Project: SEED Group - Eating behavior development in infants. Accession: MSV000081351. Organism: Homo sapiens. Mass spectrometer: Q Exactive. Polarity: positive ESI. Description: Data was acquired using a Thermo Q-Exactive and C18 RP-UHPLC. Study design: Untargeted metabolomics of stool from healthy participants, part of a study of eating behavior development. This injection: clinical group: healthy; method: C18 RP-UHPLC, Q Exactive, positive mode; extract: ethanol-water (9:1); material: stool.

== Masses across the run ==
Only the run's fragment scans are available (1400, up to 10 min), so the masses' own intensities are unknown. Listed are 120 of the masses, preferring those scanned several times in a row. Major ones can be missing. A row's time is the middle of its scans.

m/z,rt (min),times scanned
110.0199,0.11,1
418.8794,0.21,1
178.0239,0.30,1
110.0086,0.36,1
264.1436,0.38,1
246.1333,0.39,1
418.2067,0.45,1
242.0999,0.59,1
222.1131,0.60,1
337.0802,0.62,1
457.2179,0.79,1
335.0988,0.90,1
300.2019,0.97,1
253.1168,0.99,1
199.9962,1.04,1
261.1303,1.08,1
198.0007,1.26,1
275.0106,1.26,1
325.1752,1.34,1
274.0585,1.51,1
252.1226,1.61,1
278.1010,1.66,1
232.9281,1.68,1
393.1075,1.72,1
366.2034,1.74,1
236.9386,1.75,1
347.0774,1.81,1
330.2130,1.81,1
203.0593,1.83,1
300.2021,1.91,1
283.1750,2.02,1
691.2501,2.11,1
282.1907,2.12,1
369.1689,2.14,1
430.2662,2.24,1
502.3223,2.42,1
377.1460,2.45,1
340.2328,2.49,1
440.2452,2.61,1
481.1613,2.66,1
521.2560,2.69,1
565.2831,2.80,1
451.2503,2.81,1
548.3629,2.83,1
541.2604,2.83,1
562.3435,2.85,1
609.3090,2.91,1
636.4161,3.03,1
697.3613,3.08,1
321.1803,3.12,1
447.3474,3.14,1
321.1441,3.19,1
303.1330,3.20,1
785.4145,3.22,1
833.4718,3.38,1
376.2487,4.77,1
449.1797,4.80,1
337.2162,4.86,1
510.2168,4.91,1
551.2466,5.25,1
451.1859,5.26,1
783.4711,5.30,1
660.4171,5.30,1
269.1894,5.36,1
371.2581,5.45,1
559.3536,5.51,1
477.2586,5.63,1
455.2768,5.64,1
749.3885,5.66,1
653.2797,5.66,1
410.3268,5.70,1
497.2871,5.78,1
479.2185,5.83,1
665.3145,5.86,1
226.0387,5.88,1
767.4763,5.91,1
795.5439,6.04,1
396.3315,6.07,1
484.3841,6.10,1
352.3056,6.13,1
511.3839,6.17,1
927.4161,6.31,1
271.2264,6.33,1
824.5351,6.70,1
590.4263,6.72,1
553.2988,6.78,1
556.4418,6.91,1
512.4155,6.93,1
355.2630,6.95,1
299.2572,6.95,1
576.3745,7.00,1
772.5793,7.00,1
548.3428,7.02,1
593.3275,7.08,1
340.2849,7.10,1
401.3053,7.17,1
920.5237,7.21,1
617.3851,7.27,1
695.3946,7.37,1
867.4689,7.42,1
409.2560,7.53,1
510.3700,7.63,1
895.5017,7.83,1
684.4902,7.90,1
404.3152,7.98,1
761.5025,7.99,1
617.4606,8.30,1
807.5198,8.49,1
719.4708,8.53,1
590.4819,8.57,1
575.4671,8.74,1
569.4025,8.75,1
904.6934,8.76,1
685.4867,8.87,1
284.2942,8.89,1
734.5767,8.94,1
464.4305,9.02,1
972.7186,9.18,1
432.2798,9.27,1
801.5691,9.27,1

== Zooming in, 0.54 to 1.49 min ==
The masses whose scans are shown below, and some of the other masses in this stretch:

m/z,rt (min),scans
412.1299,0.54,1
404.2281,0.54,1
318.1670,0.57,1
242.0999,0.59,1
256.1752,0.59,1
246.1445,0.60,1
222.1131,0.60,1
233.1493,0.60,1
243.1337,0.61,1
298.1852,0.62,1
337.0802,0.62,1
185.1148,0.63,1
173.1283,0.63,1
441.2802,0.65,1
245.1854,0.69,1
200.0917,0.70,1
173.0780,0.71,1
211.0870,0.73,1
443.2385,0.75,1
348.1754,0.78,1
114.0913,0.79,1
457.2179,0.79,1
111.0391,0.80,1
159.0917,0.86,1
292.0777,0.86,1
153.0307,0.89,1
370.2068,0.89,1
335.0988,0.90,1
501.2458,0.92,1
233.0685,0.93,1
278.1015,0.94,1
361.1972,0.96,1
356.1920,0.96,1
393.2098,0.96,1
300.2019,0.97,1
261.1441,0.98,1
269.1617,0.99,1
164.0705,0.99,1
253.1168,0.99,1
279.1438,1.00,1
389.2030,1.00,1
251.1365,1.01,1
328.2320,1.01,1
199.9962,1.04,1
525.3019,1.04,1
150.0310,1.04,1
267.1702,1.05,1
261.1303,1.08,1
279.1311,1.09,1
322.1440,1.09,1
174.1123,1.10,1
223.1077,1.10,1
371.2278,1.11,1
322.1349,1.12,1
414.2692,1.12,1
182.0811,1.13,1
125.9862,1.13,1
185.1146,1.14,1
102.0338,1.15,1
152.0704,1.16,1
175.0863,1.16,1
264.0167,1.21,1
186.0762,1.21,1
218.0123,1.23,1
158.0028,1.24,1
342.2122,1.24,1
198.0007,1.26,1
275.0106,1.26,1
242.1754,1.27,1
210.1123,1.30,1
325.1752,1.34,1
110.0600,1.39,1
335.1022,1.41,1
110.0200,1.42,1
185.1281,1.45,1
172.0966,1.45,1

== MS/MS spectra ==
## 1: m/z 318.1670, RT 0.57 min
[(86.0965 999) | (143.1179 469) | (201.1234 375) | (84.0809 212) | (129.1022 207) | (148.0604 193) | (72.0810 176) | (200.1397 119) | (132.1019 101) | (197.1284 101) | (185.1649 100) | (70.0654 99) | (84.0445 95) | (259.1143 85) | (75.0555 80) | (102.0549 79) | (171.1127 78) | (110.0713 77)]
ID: Likely formula C13H23N3O6 ([M+H]+, ion C13H24N3O6+). (p = 0.95). Likely class: Polypeptides.
Chance of each structure for C13H23N3O6 [M+H]+: Leu-Gly-Glu, CC(C)CC(N)C(=O)NCC(=O)NC(CCC(=O)O)C(=O)O: 0.10; Ile-Gly-Glu, CCC(C)C(N)C(=O)NCC(=O)NC(CCC(=O)O)C(=O)O: 0.04; not listed: 0.86
Annotated peaks: 201.1234: C9H17N2O3+ loss of C4H7NO3; 200.1397: C9H18N3O2+ loss of C4H6O4; 197.1284: C10H17N2O2+ loss of C3H7NO4; 185.1649: C10H21N2O+ loss of C3H3NO5; 171.1127: C8H15N2O2+ loss of C5H9NO4; 148.0604: C5H10NO4+ loss of C8H14N2O2; 143.1179: C7H15N2O+ loss of C6H9NO5; 132.1019: C6H14NO2+ loss of C7H10N2O4; 129.1022: C6H13N2O+ loss of C7H11NO5; 110.0713: C5H8N3+; 102.0549: C4H8NO2+; 86.0965: C5H12N+; 84.0809: C5H10N+; 84.0445: C4H6NO+; 75.0555: C2H7N2O+; 72.0810: C4H10N+; 70.0654: C4H8N+

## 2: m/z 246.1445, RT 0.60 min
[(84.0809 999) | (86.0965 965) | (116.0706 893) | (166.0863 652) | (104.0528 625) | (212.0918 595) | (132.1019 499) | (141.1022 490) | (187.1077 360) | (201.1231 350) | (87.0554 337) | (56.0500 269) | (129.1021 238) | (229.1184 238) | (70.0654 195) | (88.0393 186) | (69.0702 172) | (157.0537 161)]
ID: Likely formula C10H19N3O4 ([M+H]+, ion C10H20N3O4+). (p = 0.98). Likely class: Carboxylic acids and derivatives.
Chance of each structure for C10H19N3O4 [M+H]+: Asparaginyl-Isoleucine, CCC(C)C(NC(=O)C(N)CC(N)=O)C(=O)O: 0.07; Asn-Leu, CC(C)CC(NC(=O)C(N)CC(N)=O)C(=O)O: 0.05; not listed: 0.88
Annotated peaks: 229.1184: C10H17N2O4+ loss of NH3; 201.1231: C9H17N2O3+ loss of CH3NO; 187.1077: C8H15N2O3+ loss of C2H5NO; 166.0863: C9H12NO2+; 141.1022: C7H13N2O+ loss of C3H7NO3; 132.1019: C6H14NO2+ loss of C4H6N2O2; 129.1021: C6H13N2O+ loss of C4H7NO3; 116.0706: C5H10NO2+ loss of C5H10N2O2; 88.0393: C3H6NO2+ loss of C7H14N2O2; 87.0554: C3H7N2O+ loss of C7H13NO3; 86.0965: C5H12N+ loss of C5H8N2O4; 84.0809: C5H10N+ loss of C5H10N2O4; 70.0654: C4H8N+ loss of C6H12N2O4; 69.0702: C5H9+ loss of C5H11N3O4; 56.0500: C3H6N+ loss of C7H14N2O4

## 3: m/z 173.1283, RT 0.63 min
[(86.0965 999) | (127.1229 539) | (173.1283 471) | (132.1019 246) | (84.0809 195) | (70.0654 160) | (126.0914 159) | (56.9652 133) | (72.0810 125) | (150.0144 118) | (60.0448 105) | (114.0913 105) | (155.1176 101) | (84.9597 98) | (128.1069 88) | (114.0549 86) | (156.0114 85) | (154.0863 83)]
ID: Ion formula C8H17N2O2+; adduct and structure open. (p = 0.99).
Annotated peaks: 173.1283: C8H17N2O2+ (precursor); 155.1176: C8H15N2O+ loss of H2O; 132.1019: C6H14NO2+ loss of C2H3N; 128.1069: C7H14NO+ loss of CH3NO; 127.1229: C7H15N2+ loss of CH2O2; 126.0914: C7H12NO+ loss of CH5NO; 114.0913: C6H12NO+ loss of C2H5NO; 114.0549: C5H8NO2+ loss of C3H9N; 86.0965: C5H12N+ loss of C3H5NO2; 84.0809: C5H10N+ loss of C3H7NO2; 72.0810: C4H10N+ loss of C4H7NO2; 70.0654: C4H8N+ loss of C4H9NO2; 60.0448: C2H6NO+ loss of C6H11NO

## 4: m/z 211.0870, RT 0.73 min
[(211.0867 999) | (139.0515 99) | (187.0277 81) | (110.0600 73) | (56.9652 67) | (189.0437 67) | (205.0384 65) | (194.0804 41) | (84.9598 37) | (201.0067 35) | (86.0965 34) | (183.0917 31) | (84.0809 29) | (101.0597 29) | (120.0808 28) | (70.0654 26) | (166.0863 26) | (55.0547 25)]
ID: Losses from the precursor: CO to 183.0917. Small ions: 70.0654 C4H8N+, 55.0547 C4H7+.

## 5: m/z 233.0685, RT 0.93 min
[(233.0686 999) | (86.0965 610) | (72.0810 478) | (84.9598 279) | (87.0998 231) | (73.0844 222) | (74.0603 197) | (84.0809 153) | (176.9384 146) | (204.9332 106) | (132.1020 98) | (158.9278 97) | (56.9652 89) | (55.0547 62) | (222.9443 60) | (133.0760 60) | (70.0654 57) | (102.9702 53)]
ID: Small ions: 132.1020 C6H14NO2+, 86.0965 C5H12N+, 84.0809 C5H10N+, 74.0603 C3H8NO+, 72.0810 C4H10N+, 70.0654 C4H8N+, 55.0547 C4H7+.

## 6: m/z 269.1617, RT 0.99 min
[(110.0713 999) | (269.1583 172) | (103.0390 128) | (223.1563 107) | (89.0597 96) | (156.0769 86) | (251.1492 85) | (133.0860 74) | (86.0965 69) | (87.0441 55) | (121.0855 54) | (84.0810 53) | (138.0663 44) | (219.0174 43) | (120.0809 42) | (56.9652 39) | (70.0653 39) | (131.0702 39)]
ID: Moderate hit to Histidinyl-Isoleucine, C(NC(=O)C(N)Cc1cnc[nH]1)(C(=O)O)C(C)CC; C12H20N4O3 as [M+H]+. The formula is firmer than the structure. The isomer Histidinyl-Leucine (CC(C)CC(NC(=O)C(N)Cc1c[nH]cn1)C(=O)O) fits about as well. (Carboxylic acids and derivatives).
Annotated peaks: 269.1583: C12H21N4O3+ (precursor); 251.1492: C12H19N4O2+ loss of H2O; 223.1563: C11H19N4O+ loss of CH2O2; 156.0769: C6H10N3O2+ loss of C6H11NO; 138.0663: C6H8N3O+ loss of C6H13NO2; 120.0809: C8H10N+ loss of C4H11N3O3; 110.0713: C5H8N3+ loss of C7H13NO3; 103.0390: C4H7O3+ loss of C8H14N4; 86.0965: C5H12N+ loss of C7H9N3O3; 84.0810: C5H10N+ loss of C7H11N3O3; 70.0653: C4H8N+ loss of C8H13N3O3

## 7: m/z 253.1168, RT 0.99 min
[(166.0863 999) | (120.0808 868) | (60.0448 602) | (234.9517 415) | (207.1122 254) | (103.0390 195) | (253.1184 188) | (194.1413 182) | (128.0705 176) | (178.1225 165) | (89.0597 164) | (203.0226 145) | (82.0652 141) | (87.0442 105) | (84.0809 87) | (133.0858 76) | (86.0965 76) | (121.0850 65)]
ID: [M+H]+ of C12H16N2O4. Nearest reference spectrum Ser-phe, NC(CO)C(=O)NC(Cc1ccccc1)C(=O)O; the fit is partial, so an isomer is as likely. Compound class: Carboxylic acids and derivatives.
Annotated peaks: 253.1184: C12H17N2O4+ (precursor); 207.1122: C11H15N2O2+ loss of CH2O2; 166.0863: C9H12NO2+ loss of C3H5NO2; 120.0808: C8H10N+ loss of C4H7NO4; 86.0965: C5H12N+ loss of C7H5NO4; 84.0809: C5H10N+ loss of C7H7NO4; 60.0448: C2H6NO+ loss of C10H11NO3

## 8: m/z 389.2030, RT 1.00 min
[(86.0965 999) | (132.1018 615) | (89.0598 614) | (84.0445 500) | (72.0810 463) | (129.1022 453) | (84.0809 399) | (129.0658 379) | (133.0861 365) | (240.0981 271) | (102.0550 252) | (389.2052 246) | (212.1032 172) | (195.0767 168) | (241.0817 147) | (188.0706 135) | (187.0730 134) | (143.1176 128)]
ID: Likely formula C16H28N4O7 ([M+H]+, ion C16H29N4O7+). (p = 0.96).
Chance of each structure for C16H28N4O7 [M+H]+: Gln-Glu-Ile, CCC(C)C(NC(=O)C(CCC(=O)O)NC(=O)C(N)CCC(N)=O)C(=O)O: 0.06; Glu-Gln-Ile, CCC(C)C(NC(=O)C(CCC(N)=O)NC(=O)C(N)CCC(=O)O)C(=O)O: 0.04; not listed: 0.90
Annotated peaks: 389.2052: C16H29N4O7+ (precursor); 241.0817: C10H13N2O5+ loss of C6H16N2O2; 240.0981: C10H14N3O4+ loss of C6H15NO3; 212.1032: C9H14N3O3+ loss of C7H15NO4; 195.0767: C9H11N2O3+ loss of C7H18N2O4; 188.0706: C11H10NO2+; 143.1176: C7H15N2O+; 132.1018: C6H14NO2+; 129.1022: C6H13N2O+; 129.0658: C5H9N2O2+; 102.0550: C4H8NO2+; 89.0598: C4H9O2+; 86.0965: C5H12N+; 84.0809: C5H10N+; 84.0445: C4H6NO+; 72.0810: C4H10N+

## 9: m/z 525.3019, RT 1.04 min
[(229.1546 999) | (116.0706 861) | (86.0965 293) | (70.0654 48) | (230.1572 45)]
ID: Small ions: 116.0706 C5H10NO2+, 86.0965 C5H12N+. Ranked ion formulas (unconfirmed): C24H49N2O6S2+ 0.13.

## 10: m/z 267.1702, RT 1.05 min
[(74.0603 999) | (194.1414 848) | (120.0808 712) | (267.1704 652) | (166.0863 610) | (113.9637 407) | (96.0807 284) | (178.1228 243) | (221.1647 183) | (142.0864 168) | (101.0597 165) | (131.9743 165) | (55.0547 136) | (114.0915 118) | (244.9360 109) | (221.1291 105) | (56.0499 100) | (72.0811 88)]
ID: Ion formula C14H23N2O3+; adduct and structure open. (p = 0.98).
Annotated peaks: 267.1704: C14H23N2O3+ (precursor); 221.1647: C13H21N2O+ loss of CH2O2; 221.1291: C12H17N2O2+ loss of C2H6O; 194.1414: C11H18N2O+•; 178.1228: C11H16NO+ loss of C3H7NO2; 166.0863: C9H12NO2+ loss of C5H11NO; 142.0864: C7H12NO2+ loss of C7H11NO; 120.0808: C8H10N+ loss of C6H13NO3; 114.0915: C6H12NO+ loss of C8H11NO2; 101.0597: C5H9O2+ loss of C9H14N2O; 96.0807: C6H10N+ loss of C8H13NO3; 74.0603: C3H8NO+ loss of C11H15NO2; 72.0811: C4H10N+ loss of C10H13NO3; 56.0499: C3H6N+; 55.0547: C4H7+

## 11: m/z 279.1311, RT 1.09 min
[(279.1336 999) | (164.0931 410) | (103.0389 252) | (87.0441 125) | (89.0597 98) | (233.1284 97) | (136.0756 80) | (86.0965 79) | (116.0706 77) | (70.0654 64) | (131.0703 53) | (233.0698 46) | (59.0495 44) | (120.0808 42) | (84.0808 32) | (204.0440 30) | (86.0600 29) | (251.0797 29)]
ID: Small ions: 164.0931 C7H10N5+, 136.0756 C8H10NO+, 131.0703 C6H11O3+, 120.0808 C8H10N+, 116.0706 C5H10NO2+, 103.0389 C4H7O3+, 89.0597 C4H9O2+, 87.0441 C4H7O2+, 86.0965 C5H12N+, 86.0600 C4H8NO+, 84.0808 C5H10N+, 70.0654 C4H8N+, 59.0495 C3H7O+.

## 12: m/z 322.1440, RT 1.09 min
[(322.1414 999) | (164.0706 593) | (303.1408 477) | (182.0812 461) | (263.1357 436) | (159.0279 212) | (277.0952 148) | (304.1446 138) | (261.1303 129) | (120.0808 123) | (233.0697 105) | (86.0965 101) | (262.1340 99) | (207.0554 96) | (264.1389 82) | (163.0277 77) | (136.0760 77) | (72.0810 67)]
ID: Small ions: 136.0760 C8H10NO+, 120.0808 C8H10N+, 86.0965 C5H12N+, 72.0810 C4H10N+.

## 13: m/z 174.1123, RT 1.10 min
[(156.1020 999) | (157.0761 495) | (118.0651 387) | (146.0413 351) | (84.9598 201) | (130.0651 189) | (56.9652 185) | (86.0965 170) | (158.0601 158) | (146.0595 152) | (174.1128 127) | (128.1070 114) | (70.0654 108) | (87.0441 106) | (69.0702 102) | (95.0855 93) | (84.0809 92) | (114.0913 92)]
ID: Likely formula C8H15NO3 ([M+H]+, ion C8H16NO3+).

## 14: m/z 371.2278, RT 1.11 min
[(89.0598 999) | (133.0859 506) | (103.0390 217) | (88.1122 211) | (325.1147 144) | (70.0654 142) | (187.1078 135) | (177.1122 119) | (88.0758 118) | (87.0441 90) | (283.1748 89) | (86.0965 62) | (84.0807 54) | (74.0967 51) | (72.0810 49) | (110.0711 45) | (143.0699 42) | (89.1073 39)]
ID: Small ions: 103.0390 C4H7O3+, 89.0598 C4H9O2+, 88.1122 C5H14N+, 88.0758 C4H10NO+, 87.0441 C4H7O2+, 86.0965 C5H12N+, 84.0807 C5H10N+, 74.0967 C4H12N+, 70.0654 C4H8N+.

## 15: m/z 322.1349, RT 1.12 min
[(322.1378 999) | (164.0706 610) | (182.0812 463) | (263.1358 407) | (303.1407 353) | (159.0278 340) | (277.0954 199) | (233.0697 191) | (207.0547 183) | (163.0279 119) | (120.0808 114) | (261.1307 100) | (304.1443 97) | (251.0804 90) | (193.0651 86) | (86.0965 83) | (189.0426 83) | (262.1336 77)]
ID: Small ions: 120.0808 C8H10N+, 86.0965 C5H12N+.

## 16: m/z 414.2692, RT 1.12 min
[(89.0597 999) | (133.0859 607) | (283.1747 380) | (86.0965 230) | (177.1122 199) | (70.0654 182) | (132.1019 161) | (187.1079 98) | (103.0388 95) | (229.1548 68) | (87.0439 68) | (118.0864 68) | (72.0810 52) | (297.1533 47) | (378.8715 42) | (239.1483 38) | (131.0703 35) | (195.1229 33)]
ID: Ranked ion formulas (unconfirmed): C18H40NO9+ 0.78. Under C18H40NO9+: assigned ions: 297.1533 C12H25O8+, 283.1747 C12H27O7+, 177.1122 C8H17O4+, 103.0388 C4H7O3+, 89.0597 C4H9O2+, 87.0439 C4H7O2+.

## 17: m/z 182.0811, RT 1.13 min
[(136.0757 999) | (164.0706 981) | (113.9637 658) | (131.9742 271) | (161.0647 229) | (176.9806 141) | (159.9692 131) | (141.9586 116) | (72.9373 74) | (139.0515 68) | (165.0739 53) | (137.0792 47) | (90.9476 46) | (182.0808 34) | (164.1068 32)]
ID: Likely formula C9H11NO3 ([M+H]+, ion C9H12NO3+). (p = 0.88).
Annotated peaks: 182.0808: C9H12NO3+ (precursor); 164.0706: C9H10NO2+ loss of H2O; 136.0757: C8H10NO+ loss of CH2O2

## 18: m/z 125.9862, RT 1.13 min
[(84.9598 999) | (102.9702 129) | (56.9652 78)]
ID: Likely calcium adduct ion: CaC3H4NO2+. (p = 0.65)

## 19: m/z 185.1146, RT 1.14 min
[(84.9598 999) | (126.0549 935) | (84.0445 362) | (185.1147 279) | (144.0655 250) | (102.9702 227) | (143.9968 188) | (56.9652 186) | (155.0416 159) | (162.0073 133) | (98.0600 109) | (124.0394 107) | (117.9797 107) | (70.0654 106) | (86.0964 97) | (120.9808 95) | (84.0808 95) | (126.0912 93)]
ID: Small ions: 126.0912 C7H12NO+, 126.0549 C6H8NO2+.

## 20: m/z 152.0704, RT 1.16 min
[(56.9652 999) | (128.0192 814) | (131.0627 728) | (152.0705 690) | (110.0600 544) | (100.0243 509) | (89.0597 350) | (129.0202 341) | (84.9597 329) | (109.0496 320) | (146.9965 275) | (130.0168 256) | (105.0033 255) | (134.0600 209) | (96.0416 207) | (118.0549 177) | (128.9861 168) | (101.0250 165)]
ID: Likely formula C8H9NO2 ([M+H]+, ion C8H10NO2+). Much of the strong signal is not assigned to this ion.

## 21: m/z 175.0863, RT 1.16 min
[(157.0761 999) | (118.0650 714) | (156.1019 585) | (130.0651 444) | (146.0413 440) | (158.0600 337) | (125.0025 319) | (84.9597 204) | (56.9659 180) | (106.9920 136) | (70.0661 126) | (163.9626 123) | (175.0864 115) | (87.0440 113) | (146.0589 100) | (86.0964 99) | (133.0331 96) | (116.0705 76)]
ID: Likely formula C10H10N2O ([M+H]+, ion C10H11N2O+). This scan alone may not settle the call. (p = 0.74).
Annotated peaks: 175.0864: C10H11N2O+ (precursor); 158.0600: C10H8NO+ loss of NH3; 157.0761: C10H9N2+ loss of H2O; 130.0651: C9H8N+ loss of CH3NO; 118.0650: C8H8N+ loss of C2H3NO

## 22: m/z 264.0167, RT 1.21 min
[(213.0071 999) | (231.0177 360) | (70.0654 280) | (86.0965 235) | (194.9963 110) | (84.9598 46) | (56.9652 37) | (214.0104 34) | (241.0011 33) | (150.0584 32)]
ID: Small ions: 70.0654 C4H8N+.

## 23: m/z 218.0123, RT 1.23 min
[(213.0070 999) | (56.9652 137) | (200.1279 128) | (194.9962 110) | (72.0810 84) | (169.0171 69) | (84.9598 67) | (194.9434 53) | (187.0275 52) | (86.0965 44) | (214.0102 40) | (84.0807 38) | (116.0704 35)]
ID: Likely metal adduct ion. (p = 0.81)

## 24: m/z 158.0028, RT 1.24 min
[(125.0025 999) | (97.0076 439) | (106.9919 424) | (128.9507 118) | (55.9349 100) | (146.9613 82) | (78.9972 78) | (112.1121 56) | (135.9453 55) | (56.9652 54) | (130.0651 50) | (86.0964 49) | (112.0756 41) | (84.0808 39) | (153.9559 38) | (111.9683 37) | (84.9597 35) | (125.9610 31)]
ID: Not annotated.

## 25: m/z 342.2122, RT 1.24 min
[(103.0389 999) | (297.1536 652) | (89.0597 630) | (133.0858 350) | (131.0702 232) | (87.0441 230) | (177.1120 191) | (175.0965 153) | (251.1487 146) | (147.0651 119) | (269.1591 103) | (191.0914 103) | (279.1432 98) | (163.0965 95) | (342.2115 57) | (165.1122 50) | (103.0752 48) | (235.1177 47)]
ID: Tentatively CCOC(=O)COCCOCCOCCOCCOCCO or a related isomer (C14H28O8, [M+NH4]+). (p = 0.51).
Chance of each structure for C14H28O8 [M+NH4]+: CCOC(=O)COCCOCCOCCOCCOCCO: 0.42; not listed: 0.58
Annotated peaks: 342.2115: C14H32NO8+ (precursor); 297.1536: C12H25O8+ loss of C2H7N; 279.1432: C12H23O7+; 269.1591: C11H25O7+ loss of C3H7NO; 251.1487: C11H23O6+ loss of C3H9NO2; 177.1120: C8H17O4+ loss of C6H15NO4; 175.0965: C8H15O4+; 165.1122: C7H17O4+ loss of C7H15NO4; 163.0965: C7H15O4+ loss of C7H17NO4; 147.0651: C6H11O4+; 131.0702: C6H11O3+; 103.0752: C5H11O2+; 103.0389: C4H7O3+; 89.0597: C4H9O2+; 87.0441: C4H7O2+

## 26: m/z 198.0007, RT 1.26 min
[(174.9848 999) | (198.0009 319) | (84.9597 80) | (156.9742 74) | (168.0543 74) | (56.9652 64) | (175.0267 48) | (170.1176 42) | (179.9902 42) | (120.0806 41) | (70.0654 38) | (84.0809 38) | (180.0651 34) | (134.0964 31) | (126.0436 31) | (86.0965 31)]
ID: Likely calcium adduct ion: CaC5H8N3OS+. (p = 0.62)

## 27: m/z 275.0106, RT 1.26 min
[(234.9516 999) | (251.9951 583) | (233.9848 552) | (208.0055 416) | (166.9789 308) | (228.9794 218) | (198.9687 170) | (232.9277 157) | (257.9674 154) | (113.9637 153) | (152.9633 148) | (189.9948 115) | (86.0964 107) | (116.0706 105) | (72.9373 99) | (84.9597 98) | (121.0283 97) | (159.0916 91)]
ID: Likely inorganic or metal-containing ion. (p = 0.80)

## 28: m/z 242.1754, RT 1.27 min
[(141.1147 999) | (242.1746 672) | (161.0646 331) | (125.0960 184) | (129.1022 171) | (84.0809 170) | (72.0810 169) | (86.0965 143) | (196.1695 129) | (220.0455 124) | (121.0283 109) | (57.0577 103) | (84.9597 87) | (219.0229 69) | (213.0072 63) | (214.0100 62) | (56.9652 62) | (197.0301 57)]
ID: Best ion formula, uncertain: C13H24NO3+. (p = 0.52).
Annotated peaks: 242.1746: C13H24NO3+ (precursor); 196.1695: C12H22NO+ loss of CH2O2; 125.0960: C8H13O+ loss of C5H11NO2; 121.0283: C7H5O2+; 86.0965: C5H12N+ loss of C8H12O3; 84.0809: C5H10N+ loss of C8H14O3; 72.0810: C4H10N+ loss of C9H14O3

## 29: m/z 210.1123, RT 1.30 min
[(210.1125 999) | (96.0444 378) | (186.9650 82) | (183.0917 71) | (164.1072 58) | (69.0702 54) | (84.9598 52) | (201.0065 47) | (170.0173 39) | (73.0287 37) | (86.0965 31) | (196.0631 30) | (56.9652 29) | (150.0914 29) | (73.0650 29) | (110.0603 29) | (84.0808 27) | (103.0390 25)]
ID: Likely formula C11H15NO3 ([M+H]+, ion C11H16NO3+). (p = 0.79).
Annotated peaks: 210.1125: C11H16NO3+ (precursor); 164.1072: C10H14NO+ loss of CH2O2; 150.0914: C9H12NO+ loss of C2H4O2; 110.0603: C6H8NO+ loss of C5H8O2; 103.0390: C4H7O3+ loss of C7H9N; 96.0444: C5H6NO+ loss of C6H10O2; 86.0965: C5H12N+ loss of C6H4O3; 84.0808: C5H10N+ loss of C6H6O3; 73.0650: C4H9O+ loss of C7H7NO2; 73.0287: C3H5O2+ loss of C8H11NO; 69.0702: C5H9+ loss of C6H7NO3

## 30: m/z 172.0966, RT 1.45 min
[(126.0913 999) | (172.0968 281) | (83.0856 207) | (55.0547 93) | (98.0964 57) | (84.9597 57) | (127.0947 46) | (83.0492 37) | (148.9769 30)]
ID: Likely formula C8H13NO3 ([M+H]+, ion C8H14NO3+). (p = 0.95).
Annotated peaks: 172.0968: C8H14NO3+ (precursor); 126.0913: C7H12NO+ loss of CH2O2; 98.0964: C6H12N+ loss of C2H2O3; 83.0856: C6H11+ loss of C2H3NO3; 55.0547: C4H7+ loss of C4H7NO3

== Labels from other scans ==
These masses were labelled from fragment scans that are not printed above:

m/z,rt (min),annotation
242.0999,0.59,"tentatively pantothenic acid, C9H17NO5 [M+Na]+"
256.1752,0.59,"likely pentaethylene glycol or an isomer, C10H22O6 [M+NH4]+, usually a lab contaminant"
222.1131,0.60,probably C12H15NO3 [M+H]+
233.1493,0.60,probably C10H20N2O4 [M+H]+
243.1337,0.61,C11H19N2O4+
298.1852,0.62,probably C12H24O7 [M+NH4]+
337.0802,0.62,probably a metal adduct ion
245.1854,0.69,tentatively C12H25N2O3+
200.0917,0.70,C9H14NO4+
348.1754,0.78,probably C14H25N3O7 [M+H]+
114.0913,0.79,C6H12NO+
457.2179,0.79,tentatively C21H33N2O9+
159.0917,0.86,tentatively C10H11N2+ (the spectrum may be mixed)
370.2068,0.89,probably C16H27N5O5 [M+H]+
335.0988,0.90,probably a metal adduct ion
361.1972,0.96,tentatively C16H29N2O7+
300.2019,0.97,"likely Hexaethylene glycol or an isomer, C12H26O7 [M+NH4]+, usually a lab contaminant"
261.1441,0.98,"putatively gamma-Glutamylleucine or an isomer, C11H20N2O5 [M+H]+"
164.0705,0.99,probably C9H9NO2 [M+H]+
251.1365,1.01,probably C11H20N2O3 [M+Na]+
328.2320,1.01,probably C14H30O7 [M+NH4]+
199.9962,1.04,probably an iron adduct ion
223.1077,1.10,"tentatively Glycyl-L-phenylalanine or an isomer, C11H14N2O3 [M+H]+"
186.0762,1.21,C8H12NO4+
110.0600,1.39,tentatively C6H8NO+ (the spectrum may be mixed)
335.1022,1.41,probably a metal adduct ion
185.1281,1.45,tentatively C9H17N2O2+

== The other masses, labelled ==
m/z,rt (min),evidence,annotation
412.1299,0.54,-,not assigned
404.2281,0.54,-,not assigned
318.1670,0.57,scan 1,probably C13H23N3O6 [M+H]+
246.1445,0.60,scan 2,probably C10H19N3O4 [M+H]+
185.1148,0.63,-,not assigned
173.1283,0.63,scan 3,C8H17N2O2+
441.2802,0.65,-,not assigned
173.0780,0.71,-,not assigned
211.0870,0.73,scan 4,not assigned
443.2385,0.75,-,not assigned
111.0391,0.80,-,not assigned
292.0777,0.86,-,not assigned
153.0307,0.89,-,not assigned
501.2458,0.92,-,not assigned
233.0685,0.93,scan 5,not assigned
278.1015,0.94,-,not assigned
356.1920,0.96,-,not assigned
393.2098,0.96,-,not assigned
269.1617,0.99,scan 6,"tentatively Histidinyl-Isoleucine or an isomer, C12H20N4O3 [M+H]+"
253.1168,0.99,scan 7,"tentatively Ser-phe or an isomer, C12H16N2O4 [M+H]+"
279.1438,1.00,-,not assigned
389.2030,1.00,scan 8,probably C16H28N4O7 [M+H]+
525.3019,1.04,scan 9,not assigned
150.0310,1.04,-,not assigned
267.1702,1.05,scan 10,C14H23N2O3+
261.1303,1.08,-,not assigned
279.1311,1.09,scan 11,not assigned
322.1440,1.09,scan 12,not assigned
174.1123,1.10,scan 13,probably C8H15NO3 [M+H]+
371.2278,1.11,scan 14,not assigned
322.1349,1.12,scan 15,not assigned
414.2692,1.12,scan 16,not assigned
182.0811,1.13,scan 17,probably C9H11NO3 [M+H]+
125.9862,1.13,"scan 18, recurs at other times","probably a calcium adduct ion (perhaps background, or a peak's tail)"
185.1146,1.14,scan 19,not assigned
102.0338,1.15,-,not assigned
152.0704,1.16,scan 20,probably C8H9NO2 [M+H]+ (the spectrum may be mixed)
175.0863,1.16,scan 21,probably C10H10N2O [M+H]+
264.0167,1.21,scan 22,not assigned
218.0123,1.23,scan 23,probably a metal adduct ion
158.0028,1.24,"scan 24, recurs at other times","not assigned (perhaps background, or a peak's tail)"
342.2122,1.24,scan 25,"tentatively CCOC(=O)COCCOCCOCCOCCOCCO or an isomer, C14H28O8 [M+NH4]+, usually a lab contaminant"
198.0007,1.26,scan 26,probably a calcium adduct ion
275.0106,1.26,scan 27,probably an inorganic or metal-containing ion
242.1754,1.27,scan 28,tentatively C13H24NO3+
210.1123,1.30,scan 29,probably C11H15NO3 [M+H]+
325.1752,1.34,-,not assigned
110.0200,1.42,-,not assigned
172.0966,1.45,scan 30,probably C8H13NO3 [M+H]+